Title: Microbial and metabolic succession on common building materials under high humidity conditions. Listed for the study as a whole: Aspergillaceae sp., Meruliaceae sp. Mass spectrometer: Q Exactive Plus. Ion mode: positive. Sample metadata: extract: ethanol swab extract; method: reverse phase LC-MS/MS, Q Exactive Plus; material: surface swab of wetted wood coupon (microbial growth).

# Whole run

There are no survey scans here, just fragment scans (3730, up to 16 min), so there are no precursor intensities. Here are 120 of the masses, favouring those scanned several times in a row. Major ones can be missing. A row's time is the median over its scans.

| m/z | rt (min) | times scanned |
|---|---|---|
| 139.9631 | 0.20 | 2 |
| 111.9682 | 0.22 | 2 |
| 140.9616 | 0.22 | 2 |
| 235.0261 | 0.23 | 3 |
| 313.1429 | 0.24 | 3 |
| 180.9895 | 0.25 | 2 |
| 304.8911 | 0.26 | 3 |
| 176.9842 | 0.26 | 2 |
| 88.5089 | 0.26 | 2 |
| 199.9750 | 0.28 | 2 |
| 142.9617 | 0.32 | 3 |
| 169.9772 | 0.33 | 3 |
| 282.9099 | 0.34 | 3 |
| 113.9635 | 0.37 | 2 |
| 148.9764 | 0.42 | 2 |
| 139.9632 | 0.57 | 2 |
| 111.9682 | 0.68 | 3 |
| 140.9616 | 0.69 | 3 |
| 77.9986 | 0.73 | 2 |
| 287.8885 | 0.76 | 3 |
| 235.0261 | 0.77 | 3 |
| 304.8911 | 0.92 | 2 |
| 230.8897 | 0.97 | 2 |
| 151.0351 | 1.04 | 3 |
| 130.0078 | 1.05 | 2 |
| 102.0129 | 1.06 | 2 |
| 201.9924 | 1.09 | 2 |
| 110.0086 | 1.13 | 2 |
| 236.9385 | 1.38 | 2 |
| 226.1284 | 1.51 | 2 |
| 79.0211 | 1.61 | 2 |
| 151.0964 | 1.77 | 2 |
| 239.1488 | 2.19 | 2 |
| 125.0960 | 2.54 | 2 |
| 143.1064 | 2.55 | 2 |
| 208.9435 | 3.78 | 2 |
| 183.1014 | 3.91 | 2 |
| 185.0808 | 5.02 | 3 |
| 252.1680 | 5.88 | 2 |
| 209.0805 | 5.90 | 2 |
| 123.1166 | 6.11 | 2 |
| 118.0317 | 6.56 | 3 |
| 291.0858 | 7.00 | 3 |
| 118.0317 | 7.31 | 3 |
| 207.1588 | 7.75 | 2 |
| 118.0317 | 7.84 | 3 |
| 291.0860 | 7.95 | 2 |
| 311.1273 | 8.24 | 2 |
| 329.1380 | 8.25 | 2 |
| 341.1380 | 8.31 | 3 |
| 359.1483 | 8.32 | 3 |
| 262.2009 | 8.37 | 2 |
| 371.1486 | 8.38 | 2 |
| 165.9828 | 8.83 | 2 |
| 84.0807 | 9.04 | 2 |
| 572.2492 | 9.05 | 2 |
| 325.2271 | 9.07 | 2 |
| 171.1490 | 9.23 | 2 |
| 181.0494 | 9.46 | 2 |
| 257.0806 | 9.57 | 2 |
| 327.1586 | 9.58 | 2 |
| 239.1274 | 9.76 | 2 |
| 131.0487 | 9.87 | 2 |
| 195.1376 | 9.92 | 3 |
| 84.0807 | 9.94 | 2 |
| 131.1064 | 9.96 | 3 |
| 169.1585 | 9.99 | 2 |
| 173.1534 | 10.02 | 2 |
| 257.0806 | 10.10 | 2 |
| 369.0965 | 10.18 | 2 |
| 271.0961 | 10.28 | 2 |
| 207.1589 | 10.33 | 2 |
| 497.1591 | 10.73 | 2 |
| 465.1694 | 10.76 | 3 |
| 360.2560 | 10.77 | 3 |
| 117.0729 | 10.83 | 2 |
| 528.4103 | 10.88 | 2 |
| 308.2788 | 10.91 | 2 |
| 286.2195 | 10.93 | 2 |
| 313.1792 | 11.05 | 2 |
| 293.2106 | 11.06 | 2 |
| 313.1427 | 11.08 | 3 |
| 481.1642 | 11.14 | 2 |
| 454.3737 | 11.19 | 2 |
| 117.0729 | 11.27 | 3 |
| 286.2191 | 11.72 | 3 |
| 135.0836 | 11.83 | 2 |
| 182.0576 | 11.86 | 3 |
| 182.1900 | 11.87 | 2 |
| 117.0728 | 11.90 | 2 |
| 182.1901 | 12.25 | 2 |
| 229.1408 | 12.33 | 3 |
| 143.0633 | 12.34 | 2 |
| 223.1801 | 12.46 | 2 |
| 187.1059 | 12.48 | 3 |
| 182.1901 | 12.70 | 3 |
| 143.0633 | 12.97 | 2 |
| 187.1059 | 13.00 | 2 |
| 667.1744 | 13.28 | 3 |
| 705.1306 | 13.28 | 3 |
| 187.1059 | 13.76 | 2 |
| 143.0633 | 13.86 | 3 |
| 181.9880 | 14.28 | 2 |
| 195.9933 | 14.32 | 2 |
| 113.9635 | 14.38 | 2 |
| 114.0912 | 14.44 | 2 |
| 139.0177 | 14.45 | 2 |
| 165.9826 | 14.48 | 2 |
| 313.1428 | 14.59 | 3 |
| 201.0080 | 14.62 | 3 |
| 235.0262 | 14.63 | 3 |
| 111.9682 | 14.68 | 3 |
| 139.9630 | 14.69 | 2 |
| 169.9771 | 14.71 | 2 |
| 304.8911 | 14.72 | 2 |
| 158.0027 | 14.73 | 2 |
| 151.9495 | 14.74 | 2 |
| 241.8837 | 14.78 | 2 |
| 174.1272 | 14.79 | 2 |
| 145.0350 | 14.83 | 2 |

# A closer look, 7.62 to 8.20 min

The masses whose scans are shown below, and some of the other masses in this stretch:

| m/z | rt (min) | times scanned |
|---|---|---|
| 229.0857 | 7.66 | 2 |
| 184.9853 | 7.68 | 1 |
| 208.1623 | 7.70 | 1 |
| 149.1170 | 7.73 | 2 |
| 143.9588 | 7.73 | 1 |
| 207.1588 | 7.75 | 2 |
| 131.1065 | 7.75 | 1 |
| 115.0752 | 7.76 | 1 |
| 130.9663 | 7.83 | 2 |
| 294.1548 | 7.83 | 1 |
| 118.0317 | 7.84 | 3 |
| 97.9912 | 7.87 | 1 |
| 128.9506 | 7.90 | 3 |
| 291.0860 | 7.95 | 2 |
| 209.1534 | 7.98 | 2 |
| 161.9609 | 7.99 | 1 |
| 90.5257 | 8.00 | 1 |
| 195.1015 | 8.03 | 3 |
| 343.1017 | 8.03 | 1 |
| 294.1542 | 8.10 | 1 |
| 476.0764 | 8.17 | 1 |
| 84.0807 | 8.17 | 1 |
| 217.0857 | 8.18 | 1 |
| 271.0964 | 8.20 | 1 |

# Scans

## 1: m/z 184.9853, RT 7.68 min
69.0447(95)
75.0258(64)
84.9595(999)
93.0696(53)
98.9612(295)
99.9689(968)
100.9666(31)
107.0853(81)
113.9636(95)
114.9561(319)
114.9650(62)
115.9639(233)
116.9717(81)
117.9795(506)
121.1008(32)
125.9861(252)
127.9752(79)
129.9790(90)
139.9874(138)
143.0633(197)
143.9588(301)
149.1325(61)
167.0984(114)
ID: Likely inorganic or metal-containing ion. Estimated probability 0.80.

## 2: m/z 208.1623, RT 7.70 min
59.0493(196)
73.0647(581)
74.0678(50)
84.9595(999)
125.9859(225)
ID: The ion is C10H23O4+. What was isolated is the M+1 isotope of that ion.

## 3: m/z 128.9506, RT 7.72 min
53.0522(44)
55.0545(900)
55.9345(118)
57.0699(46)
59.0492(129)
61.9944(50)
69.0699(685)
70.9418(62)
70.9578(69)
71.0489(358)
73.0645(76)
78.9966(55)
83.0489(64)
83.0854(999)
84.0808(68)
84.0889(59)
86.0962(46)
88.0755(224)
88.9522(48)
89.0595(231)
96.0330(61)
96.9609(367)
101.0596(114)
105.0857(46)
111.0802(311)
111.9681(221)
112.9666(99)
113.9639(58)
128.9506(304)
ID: No formula scored well. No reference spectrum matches.

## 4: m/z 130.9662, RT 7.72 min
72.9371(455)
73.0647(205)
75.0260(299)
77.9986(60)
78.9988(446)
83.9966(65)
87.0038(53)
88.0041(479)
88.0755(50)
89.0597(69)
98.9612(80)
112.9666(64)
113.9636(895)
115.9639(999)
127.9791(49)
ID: Likely iron adduct ion: FeC2H5NO2+. Estimated probability 0.97.

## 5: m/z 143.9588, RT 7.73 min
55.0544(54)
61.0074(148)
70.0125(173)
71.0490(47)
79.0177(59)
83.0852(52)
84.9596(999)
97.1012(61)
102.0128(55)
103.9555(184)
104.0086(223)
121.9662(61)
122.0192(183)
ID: No formula scored well. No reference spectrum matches.

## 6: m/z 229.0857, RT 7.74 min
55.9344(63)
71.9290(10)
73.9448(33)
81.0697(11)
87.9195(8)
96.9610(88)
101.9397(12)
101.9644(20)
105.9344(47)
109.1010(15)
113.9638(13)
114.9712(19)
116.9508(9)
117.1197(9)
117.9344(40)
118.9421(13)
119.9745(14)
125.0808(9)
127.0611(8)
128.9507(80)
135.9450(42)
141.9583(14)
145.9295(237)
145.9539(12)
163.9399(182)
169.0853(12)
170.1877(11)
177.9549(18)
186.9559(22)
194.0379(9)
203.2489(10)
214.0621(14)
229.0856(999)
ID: Likely inorganic or metal-containing ion. Estimated probability 0.80.

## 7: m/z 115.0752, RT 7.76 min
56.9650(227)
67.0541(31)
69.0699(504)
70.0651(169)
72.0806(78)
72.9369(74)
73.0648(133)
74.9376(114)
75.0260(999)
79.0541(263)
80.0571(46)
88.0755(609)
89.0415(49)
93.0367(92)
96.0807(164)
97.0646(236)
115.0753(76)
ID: Losses from the precursor: H2O to 97.0646, 2 H2O to 79.0541, C2H2O to 73.0648, CH2O2 to 69.0699. By mass alone: 97.0646 C6H9O+, 73.0648 C4H9O+, 70.0651 C4H8N+, 69.0699 C5H9+. Commonly read as 70.0651 (proline immonium), though other structures fit. No formula scored well. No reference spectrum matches.

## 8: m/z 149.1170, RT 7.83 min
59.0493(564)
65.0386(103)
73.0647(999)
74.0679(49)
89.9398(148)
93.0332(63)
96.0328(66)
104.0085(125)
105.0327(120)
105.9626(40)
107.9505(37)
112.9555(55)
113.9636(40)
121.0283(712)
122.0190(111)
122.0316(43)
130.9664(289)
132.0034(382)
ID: C7H17O3+; most likely C7H16O3 as [M+H]+. No structure assigned.

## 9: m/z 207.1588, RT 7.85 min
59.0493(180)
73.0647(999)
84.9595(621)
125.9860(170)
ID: C10H23O4+; most likely C10H22O4 as [M+H]+. No structure assigned. This scan alone may not settle the call. Estimated probability 0.91.
Fragment ions:
  73.0647 C4H9O+
  59.0493 C3H7O+
Structure candidates for C10H22O4 [M+H]+, most likely first:
  COCC(C)OCC(C)OCC(C)O, p=0.31
  2-[2-(2-methoxypropoxy)propoxy]propan-1-ol, COC(C)COC(C)COC(C)CO, p=0.04
  1-[2-(2-methoxypropoxy)propoxy]propan-2-ol, COC(C)COC(C)COCC(C)O, p=0.03
  other, p=0.62

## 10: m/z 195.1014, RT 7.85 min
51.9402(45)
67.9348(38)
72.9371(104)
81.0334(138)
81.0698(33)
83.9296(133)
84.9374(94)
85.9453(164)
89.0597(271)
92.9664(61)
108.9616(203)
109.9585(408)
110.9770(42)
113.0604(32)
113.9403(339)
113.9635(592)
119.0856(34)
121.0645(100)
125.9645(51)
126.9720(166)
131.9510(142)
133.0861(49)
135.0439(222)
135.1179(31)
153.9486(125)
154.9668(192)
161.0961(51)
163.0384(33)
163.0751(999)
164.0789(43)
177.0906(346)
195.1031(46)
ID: C11H15O3+; most likely C11H14O3 as [M+H]+. No structure assigned.

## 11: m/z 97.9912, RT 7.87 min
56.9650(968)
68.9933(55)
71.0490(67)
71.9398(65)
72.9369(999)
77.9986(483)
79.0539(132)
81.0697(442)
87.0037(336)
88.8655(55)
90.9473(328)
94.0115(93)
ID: No formula scored well. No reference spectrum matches.

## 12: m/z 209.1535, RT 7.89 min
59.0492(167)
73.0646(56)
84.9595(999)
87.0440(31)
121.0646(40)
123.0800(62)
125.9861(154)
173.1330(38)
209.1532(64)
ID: The ion is C13H21O2+. This scan alone may not settle the call. Some main peaks are unassigned, so the spectrum may be mixed.

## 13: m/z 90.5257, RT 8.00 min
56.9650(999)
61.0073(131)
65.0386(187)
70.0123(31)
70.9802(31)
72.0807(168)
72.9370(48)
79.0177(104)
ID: No formula scored well. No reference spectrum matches.

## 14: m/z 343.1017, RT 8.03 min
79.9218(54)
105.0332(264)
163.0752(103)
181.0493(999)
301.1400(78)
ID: Ion formula probably C15H19O9+. Estimated probability 0.72.
Fragment ions:
  181.0493 C9H9O4+
  163.0752 C10H11O2+
  105.0332 C7H5O+

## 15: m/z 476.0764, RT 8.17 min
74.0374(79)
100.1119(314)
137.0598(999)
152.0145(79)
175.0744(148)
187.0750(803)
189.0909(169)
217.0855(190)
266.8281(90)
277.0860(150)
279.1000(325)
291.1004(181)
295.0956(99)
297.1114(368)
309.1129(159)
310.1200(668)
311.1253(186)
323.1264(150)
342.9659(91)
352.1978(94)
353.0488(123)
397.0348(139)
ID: By mass alone: 137.0598 C8H9O2+, 100.1119 C6H14N+. No formula scored well. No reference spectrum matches.

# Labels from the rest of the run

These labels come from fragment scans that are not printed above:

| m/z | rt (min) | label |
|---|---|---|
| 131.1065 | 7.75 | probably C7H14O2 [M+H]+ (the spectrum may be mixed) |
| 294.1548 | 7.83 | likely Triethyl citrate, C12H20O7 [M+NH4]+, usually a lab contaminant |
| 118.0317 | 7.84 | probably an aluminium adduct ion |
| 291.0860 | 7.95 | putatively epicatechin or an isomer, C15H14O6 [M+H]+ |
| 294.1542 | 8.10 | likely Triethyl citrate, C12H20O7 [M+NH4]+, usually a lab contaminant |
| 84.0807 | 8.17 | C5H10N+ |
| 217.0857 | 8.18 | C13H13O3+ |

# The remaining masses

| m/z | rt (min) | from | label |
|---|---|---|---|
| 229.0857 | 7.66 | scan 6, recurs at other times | probably an inorganic or metal-containing ion (perhaps background, or a peak's tail) |
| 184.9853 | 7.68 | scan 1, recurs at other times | probably an inorganic or metal-containing ion (perhaps background, or a peak's tail) |
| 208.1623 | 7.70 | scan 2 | perhaps an isotope peak of C10H23O4+ |
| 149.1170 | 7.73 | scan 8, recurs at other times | probably C7H16O3 [M+H]+ (perhaps background, or a peak's tail) |
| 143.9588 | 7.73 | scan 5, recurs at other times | unassigned (perhaps background, or a peak's tail) |
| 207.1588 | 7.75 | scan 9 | probably C10H22O4 [M+H]+ |
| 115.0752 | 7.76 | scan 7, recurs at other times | unassigned (perhaps background, or a peak's tail) |
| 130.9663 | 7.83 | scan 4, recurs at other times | probably an iron adduct ion (perhaps background, or a peak's tail) |
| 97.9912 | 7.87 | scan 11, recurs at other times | unassigned (perhaps background, or a peak's tail) |
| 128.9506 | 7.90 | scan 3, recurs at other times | unassigned (perhaps background, or a peak's tail) |
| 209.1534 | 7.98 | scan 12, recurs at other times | probably C13H21O2+ (the spectrum may be mixed) (perhaps background, or a peak's tail) |
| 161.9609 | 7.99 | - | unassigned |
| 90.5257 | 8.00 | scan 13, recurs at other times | unassigned (perhaps background, or a peak's tail) |
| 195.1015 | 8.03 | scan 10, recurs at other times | probably C11H14O3 [M+H]+ (perhaps background, or a peak's tail) |
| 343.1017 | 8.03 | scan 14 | tentatively C15H19O9+ |
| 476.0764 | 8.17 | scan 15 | unassigned |
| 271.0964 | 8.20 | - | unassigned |